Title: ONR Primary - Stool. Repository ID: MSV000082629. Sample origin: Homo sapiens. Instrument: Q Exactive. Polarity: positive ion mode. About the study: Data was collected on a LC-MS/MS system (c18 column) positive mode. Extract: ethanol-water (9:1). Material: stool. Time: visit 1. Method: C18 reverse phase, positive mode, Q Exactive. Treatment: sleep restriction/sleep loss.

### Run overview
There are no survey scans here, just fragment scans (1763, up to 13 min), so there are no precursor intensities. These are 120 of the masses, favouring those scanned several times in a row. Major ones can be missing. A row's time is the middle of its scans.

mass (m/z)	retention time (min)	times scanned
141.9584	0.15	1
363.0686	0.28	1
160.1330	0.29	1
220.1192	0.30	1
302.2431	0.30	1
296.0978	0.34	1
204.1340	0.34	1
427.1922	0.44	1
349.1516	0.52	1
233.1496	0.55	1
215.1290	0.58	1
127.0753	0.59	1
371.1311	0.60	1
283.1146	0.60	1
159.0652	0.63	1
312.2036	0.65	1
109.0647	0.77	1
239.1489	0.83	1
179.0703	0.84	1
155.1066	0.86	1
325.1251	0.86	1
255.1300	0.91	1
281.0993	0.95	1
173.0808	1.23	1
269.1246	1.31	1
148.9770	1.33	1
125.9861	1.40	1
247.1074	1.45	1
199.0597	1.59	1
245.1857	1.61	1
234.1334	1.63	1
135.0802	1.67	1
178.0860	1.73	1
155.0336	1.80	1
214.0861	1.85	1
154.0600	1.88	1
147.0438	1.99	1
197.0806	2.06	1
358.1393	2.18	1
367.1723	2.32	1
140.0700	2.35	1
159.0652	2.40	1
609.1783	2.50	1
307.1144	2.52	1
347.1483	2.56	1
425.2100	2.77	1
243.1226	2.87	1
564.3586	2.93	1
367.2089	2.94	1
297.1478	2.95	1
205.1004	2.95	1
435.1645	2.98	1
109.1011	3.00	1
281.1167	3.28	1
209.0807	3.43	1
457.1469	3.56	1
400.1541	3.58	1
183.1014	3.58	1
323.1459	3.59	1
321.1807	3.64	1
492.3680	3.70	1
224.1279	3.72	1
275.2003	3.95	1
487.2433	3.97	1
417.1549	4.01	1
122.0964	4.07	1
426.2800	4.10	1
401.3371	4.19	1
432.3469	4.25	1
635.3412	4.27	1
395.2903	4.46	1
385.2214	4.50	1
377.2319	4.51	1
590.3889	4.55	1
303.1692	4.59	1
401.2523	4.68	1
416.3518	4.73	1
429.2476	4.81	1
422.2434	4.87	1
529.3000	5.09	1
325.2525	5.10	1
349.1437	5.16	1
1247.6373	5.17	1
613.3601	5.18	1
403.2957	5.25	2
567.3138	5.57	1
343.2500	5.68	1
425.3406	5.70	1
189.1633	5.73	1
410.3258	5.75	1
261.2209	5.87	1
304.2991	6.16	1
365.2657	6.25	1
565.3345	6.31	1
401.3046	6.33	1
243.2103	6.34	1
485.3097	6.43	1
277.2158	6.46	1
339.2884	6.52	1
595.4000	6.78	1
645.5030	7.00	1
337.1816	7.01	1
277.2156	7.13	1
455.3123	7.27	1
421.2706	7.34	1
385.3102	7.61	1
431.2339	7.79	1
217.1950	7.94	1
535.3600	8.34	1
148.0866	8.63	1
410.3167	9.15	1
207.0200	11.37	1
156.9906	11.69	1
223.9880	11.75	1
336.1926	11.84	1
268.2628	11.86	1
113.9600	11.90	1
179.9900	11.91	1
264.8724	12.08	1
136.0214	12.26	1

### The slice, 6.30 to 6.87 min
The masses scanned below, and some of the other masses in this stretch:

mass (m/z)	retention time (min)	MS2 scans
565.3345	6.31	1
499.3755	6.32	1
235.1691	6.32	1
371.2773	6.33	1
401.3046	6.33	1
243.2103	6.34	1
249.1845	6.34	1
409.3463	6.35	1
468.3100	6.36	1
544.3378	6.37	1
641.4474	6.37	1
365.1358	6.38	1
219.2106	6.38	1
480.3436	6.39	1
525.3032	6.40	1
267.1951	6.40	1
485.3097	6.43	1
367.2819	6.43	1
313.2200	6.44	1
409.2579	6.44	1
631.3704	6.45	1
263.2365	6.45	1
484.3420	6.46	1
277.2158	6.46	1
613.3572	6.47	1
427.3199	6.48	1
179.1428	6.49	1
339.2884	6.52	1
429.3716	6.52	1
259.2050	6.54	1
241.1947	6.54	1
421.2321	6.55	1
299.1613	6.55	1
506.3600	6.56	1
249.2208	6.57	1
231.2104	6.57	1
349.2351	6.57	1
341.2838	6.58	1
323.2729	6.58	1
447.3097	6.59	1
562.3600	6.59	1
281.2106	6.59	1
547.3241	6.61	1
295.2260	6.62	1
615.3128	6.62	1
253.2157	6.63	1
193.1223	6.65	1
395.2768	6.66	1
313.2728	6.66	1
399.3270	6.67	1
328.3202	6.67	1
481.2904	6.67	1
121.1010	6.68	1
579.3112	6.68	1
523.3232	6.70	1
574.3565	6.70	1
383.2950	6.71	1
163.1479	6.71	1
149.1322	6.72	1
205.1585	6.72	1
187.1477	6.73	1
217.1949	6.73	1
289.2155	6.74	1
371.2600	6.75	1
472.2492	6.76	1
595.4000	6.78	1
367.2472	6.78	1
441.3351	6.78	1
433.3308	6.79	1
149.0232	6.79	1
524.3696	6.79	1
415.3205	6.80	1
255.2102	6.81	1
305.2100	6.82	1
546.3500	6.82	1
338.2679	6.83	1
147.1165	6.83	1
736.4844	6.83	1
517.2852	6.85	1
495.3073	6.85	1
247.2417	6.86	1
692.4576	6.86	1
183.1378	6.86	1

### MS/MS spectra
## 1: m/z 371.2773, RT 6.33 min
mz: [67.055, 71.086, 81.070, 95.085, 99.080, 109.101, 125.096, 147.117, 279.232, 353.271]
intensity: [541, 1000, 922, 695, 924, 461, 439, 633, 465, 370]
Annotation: A weak lead: MG 18:2;O, C21H38O5, [M+H]+. (p = 0.70)

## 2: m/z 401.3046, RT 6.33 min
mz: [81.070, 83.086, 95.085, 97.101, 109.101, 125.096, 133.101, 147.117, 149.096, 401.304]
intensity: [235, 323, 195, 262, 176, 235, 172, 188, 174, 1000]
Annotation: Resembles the [M+H]+ spectrum of Ergosterol peroxide (CC(C)C(C)C=CC(C)C1CCC2C1(C)CCC1C23C=CC2(CC(O)CCC12C)OO3, m/z 429.3363); the precursor differs by -C2H4. (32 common, 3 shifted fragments) Formula C26H40O3, [M+H]+. Treat the relationship as a lead only.

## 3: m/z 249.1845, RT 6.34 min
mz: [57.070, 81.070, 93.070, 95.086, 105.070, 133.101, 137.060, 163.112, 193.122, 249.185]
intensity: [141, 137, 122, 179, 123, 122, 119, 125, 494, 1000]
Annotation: Precursor loses C4H8 to 193.122. [M+H]+ of C16H24O2; best candidate, uncertain: 3',5'-Bis(tert-butyl)-4'-hydroxyacetophenone, CC(=O)c1cc(C(C)(C)C)c(O)c(C(C)(C)C)c1. (p = 0.58).
Possible structures for C16H24O2 [M+H]+ (probability): 3',5'-Bis(tert-butyl)-4'-hydroxyacetophenone, CC(=O)c1cc(C(C)(C)C)c(O)c(C(C)(C)C)c1: 0.58 | none of these: 0.42

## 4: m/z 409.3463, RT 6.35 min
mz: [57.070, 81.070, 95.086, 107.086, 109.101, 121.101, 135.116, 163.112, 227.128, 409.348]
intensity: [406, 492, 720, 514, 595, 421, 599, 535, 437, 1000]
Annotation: The ion is C29H45O+. (p = 1.00)

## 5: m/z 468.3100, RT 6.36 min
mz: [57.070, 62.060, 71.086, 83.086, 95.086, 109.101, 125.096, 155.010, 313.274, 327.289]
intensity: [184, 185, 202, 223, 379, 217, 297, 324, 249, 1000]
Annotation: Lipid: LPE 17:0 (C22H46NO7P, [M+H]+). Branching and the place of the chain on the backbone are not determined.

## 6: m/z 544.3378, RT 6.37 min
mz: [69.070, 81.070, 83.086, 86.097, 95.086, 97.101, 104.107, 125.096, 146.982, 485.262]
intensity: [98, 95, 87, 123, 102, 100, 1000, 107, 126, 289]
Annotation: Probably LPC 18:1, C26H52NO7P, as [M+Na]+. This ion alone may not settle the call. (p = 0.85)

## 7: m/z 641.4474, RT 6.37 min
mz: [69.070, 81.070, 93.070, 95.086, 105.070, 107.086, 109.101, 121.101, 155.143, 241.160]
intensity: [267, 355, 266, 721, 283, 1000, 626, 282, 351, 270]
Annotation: Low-mass fragments fit 155.143 C10H19O+, 109.101 C8H13+, 107.086 C8H11+, 95.086 C7H11+, 81.070 C6H9+. Ranked ion formulas (unconfirmed): C32H65O12+, score 0.47. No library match.

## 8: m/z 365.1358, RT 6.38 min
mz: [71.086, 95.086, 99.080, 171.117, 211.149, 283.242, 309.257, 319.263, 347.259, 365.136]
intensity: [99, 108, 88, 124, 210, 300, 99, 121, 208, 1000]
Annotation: Tentative composition C20H22NaO5+. (p = 0.63)

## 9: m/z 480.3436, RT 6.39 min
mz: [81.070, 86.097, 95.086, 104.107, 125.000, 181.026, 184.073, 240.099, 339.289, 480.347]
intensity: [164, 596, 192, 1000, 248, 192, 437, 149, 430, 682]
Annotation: C24H51NO6P+; most likely C24H50NO6P as [M+H]+. No structure assigned. (p = 0.90)

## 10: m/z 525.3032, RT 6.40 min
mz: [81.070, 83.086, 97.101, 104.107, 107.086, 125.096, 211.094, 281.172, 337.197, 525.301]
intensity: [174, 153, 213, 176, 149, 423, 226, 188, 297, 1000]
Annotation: Low-mass fragments fit 125.096 C8H13O+, 104.107 C5H14NO+, 97.101 C7H13+, 83.086 C6H11+, 81.070 C6H9+. Often a marker: 104.107 (choline); isomers are possible. No formula scored well. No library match.

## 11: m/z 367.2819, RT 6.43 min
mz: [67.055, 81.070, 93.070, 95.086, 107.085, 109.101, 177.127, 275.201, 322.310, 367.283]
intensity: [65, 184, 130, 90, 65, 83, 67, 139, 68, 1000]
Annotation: The ion is best explained as C22H39O4+.

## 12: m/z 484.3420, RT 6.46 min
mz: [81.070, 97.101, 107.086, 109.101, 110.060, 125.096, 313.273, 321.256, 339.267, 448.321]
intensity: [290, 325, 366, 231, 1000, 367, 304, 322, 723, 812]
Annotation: C30H46NO4+; most likely C30H45NO4 as [M+H]+. No structure assigned. (p = 0.95). Class: Steroids and steroid derivatives.
Possible structures for C30H45NO4 [M+H]+ (probability): CC(CCC(=O)Nc1ccccc1O)C1CCC2C3CCC4CC(O)CCC4(C)C3CC(O)C12C (in silico): 0.13 | none of these: 0.87

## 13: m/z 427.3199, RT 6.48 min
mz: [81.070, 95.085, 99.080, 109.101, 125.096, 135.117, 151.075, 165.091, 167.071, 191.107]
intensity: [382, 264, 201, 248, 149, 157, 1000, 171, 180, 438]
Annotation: The ion is C28H43O3+. (p = 1.00)

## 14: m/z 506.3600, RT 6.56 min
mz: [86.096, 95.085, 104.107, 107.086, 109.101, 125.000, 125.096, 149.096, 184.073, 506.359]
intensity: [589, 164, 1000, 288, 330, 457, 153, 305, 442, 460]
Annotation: Probably LPC O-18:2, C26H52NO6P, as [M+H]+. (p = 0.82)

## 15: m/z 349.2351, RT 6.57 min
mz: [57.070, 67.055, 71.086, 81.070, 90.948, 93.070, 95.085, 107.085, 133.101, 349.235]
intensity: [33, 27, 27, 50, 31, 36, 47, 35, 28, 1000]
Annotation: Tentative composition C21H33O4+. A better scan would help confirm this. (p = 0.73)

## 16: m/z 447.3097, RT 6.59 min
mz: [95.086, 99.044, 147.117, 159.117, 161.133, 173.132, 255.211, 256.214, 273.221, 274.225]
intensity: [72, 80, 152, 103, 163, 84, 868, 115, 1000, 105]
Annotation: The ion is C27H43O5+. (p = 1.00)

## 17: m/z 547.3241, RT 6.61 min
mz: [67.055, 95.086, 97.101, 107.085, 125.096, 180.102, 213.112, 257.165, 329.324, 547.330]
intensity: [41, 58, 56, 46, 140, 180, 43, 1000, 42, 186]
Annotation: Low-mass fragments fit 125.096 C8H13O+, 97.101 C7H13+, 95.086 C7H11+. No formula scored well. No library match.

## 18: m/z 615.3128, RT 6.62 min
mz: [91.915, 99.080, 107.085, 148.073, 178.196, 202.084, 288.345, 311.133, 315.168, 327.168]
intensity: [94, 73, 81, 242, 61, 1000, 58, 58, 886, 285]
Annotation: C33H44N4NaO6+; most likely C33H44N4O6 as [M+Na]+. No structure assigned. (p = 0.94).
Possible structures for C33H44N4O6 [M+Na]+ (probability): C=CC1=C(C)C(Cc2[nH]c(CC3=C(CCC(=O)O)C(C)C(=CC4NC(=O)C(C)C4CC)N3)c(CCC(=O)O)c2C)NC1=O: 0.14 | none of these: 0.86

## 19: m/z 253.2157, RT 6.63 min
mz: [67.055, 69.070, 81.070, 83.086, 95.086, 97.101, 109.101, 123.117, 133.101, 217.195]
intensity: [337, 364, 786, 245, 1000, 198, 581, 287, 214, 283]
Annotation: The ion is C16H29O2+. (p = 1.00) Class: Fatty Acyls.

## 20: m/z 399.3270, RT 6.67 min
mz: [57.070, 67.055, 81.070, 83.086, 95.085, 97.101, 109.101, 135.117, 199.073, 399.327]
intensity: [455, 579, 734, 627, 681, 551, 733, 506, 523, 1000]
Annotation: C27H43O2+; most likely C27H42O2 as [M+H]+. No structure assigned. (p = 0.75)

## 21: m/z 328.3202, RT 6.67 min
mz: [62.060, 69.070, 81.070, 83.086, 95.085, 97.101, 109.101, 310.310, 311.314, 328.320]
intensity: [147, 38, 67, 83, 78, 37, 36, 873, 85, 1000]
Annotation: C20H42NO2+; most likely C20H41NO2 as [M+H]+. No structure assigned. (p = 0.94).
Possible structures for C20H41NO2 [M+H]+ (probability): 2-(2-hydroxyethylamino)octadec-3-en-1-ol, CCCCCCCCCCCCCCC=CC(CO)NCCO: 0.06 | CCCCCCCCC=CCCCCCCCC(O)NCCO (in silico): 0.04 | none of these: 0.90

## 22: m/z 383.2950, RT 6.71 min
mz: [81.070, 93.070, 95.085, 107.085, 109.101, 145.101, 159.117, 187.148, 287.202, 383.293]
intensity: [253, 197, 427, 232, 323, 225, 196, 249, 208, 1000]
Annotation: The ion is C26H39O2+. (p = 0.99)

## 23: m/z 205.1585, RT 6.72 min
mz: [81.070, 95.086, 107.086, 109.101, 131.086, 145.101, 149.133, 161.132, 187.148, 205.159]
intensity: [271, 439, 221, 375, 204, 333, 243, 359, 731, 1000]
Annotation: Level 3: related to the [M+H-2H2O]+ ion of 5-hydroxyculmorin, CC1(C)C(O)CCC2(C)C3C(O)CC2(C)C(O)C31, with -CH2 (-14.0157 Da). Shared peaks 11, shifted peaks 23. That gives C14H21O+. Treat the relationship as a lead only.

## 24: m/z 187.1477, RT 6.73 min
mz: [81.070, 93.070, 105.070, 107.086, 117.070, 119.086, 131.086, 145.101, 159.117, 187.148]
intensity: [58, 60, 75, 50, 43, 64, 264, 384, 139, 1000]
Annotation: The ion is C14H19+. (p = 1.00)

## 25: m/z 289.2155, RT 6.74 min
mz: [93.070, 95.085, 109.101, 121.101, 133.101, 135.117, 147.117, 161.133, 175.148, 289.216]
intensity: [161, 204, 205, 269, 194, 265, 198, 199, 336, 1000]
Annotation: The ion is C19H29O2+. (p = 1.00)

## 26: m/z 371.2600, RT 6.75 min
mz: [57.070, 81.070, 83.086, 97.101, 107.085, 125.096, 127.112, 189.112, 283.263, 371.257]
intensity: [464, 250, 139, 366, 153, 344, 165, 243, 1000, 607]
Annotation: Low-mass fragments fit 127.112 C8H15O+, 125.096 C8H13O+, 97.101 C7H13+, 81.070 C6H9+, 57.070 C4H9+. Ranked ion formulas (unconfirmed): C21H39O3S+, score 0.16. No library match.

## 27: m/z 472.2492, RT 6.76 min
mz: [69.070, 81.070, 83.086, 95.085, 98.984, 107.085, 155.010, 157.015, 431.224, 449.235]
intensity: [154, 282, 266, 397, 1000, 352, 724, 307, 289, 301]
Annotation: Low-mass fragments fit 107.085 C8H11+, 95.085 C7H11+, 83.086 C6H11+, 81.070 C6H9+, 69.070 C5H9+. No formula scored well. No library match.

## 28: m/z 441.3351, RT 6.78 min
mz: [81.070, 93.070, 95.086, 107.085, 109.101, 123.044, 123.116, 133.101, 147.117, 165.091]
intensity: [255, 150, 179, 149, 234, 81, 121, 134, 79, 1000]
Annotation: The ion is C29H45O3+. (p = 1.00)

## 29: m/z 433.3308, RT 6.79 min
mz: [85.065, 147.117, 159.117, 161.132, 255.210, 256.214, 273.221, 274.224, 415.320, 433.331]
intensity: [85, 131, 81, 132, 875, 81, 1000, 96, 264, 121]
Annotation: Precursor loses H2O to 415.320. [M+H]+ of C27H44O4; a weak lead is Barbourgenin, CC1C2C(CC3C4CCC5CC(O)CCC5(C)C4CCC32C)OC12CCC(CO)CO2 or something close to it. (p = 0.50)

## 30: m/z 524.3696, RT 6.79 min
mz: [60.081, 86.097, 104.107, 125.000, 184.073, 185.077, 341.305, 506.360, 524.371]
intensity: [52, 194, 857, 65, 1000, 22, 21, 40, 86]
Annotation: Lipid: LPC 18:0 (C26H54NO7P, [M+H]+).

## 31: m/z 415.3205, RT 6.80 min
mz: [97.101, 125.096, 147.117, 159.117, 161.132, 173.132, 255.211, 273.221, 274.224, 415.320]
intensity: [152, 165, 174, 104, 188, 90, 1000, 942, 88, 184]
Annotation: Appears at about the same time as scan 29, and the two masses fit one molecule, C27H44O4, as [M+H]+ there and [M+H-H2O]+ here. The ion is then C27H43O3+.

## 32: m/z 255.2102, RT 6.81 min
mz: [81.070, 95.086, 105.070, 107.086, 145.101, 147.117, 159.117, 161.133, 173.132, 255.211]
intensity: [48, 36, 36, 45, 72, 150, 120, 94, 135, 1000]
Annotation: The ion is C19H27+. (p = 1.00)

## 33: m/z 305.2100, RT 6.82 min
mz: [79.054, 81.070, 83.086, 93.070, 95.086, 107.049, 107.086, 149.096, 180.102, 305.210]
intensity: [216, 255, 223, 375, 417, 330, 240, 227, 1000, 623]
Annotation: Tentative composition C19H29O3+. (p = 0.76)

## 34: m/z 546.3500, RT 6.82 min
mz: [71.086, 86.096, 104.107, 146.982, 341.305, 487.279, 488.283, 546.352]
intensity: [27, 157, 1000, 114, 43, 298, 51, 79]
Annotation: Elutes with scan 30, and together they fit one molecule, C26H54NO7P, as [M+H]+ there and [M+Na]+ here. C26H54NO7P, seen as [M+Na]+: LPC 18:0.

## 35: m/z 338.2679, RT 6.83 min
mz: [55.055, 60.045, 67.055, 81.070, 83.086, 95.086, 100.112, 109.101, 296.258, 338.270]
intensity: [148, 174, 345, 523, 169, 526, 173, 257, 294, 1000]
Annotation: The ion is C20H36NO3+. (p = 1.00)

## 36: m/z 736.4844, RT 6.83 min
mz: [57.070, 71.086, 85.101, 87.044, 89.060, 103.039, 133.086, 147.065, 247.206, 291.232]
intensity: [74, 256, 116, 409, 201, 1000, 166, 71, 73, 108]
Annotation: C37H70NO13+; most likely C37H66O13 as [M+NH4]+. No structure assigned. (p = 0.97).
Possible structures for C37H66O13 [M+NH4]+ (probability): CCCCCCCCCc1ccc(OCCOCCOCCOCCOCCOCCOCCOCCOCCOCCOCC(=O)O)cc1: 0.45 | CCC(C)CCC(CC)c1ccc(OCCOCCOCCOCCOCCOCCOCCOCCOCCOCCOCC(=O)O)cc1: 0.07 | none of these: 0.48

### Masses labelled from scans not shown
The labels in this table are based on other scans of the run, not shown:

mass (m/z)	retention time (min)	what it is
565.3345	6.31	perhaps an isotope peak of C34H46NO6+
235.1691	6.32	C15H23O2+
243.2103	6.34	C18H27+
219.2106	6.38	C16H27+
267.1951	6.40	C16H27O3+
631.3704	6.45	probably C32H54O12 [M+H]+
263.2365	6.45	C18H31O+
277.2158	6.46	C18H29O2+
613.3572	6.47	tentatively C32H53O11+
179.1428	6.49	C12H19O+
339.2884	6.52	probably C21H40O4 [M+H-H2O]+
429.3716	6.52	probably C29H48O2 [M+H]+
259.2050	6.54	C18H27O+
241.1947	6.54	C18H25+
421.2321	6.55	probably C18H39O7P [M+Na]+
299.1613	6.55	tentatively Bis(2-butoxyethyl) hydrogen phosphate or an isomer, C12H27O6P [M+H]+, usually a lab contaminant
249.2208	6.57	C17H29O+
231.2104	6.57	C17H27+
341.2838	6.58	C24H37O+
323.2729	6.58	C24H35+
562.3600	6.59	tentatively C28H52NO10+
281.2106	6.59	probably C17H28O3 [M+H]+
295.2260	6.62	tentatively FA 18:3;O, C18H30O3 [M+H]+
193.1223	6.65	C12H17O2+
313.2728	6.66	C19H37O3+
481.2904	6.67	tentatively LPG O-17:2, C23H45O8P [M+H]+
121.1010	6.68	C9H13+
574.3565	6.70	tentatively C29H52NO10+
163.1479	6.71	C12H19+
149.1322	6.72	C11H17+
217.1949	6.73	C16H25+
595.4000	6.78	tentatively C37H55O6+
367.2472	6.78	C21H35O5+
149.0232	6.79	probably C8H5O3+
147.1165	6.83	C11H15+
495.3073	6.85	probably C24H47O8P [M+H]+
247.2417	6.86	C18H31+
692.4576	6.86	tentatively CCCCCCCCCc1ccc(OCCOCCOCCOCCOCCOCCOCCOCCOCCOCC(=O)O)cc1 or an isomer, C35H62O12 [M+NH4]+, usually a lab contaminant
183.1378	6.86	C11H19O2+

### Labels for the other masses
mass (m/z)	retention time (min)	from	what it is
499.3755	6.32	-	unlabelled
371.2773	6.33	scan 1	tentatively MG 18:2;O, C21H38O5 [M+H]+
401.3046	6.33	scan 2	probably C26H40O3 [M+H]+
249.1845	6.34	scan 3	tentatively 3',5'-Bis(tert-butyl)-4'-hydroxyacetophenone, C16H24O2 [M+H]+, usually a lab contaminant
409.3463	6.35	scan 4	C29H45O+
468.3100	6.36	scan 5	LPE 17:0, C22H46NO7P [M+H]+
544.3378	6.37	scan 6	likely LPC 18:1, C26H52NO7P [M+Na]+
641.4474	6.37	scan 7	unlabelled
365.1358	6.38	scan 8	tentatively C20H22NaO5+
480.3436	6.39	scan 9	probably C24H50NO6P [M+H]+
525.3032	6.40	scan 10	unlabelled
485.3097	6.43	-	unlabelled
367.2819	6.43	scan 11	C22H39O4+
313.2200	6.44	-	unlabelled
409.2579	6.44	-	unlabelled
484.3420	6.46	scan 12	probably C30H45NO4 [M+H]+
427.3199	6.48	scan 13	C28H43O3+
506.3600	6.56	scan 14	likely LPC O-18:2, C26H52NO6P [M+H]+
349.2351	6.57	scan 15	tentatively C21H33O4+
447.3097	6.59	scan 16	C27H43O5+
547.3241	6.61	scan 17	unlabelled
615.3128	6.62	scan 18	probably C33H44N4O6 [M+Na]+
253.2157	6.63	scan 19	C16H29O2+
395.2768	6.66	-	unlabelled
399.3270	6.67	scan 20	probably C27H42O2 [M+H]+
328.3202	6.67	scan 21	probably C20H41NO2 [M+H]+
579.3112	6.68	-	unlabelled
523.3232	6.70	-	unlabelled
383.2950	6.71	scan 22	C26H39O2+
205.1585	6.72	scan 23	C14H21O+
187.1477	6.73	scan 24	C14H19+
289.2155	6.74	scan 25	C19H29O2+
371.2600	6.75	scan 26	unlabelled
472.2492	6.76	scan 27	unlabelled
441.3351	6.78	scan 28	C29H45O3+
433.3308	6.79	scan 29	tentatively Barbourgenin or an isomer, C27H44O4 [M+H]+
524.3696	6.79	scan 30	LPC 18:0, C26H54NO7P [M+H]+
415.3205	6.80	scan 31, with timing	probably [M+H-H2O]+ of the molecule that gives 433.3308 (tentatively Barbourgenin or an isomer)
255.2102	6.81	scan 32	C19H27+
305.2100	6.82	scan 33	tentatively C19H29O3+
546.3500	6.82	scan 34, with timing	probably [M+Na]+ of the molecule that gives 524.3696 (LPC 18:0)
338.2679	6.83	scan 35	C20H36NO3+
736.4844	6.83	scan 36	probably C37H66O13 [M+NH4]+
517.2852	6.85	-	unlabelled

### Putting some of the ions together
- At 6.79 min, 2 masses probably come from one molecule, tentatively Barbourgenin or an isomer (C27H44O4): 433.3308 [M+H]+ and 415.3205 [M+H-H2O]+.
- At 6.79 min, 2 masses probably come from one molecule, LPC 18:0 (C26H54NO7P): 524.3696 [M+H]+ and 546.3500 [M+Na]+.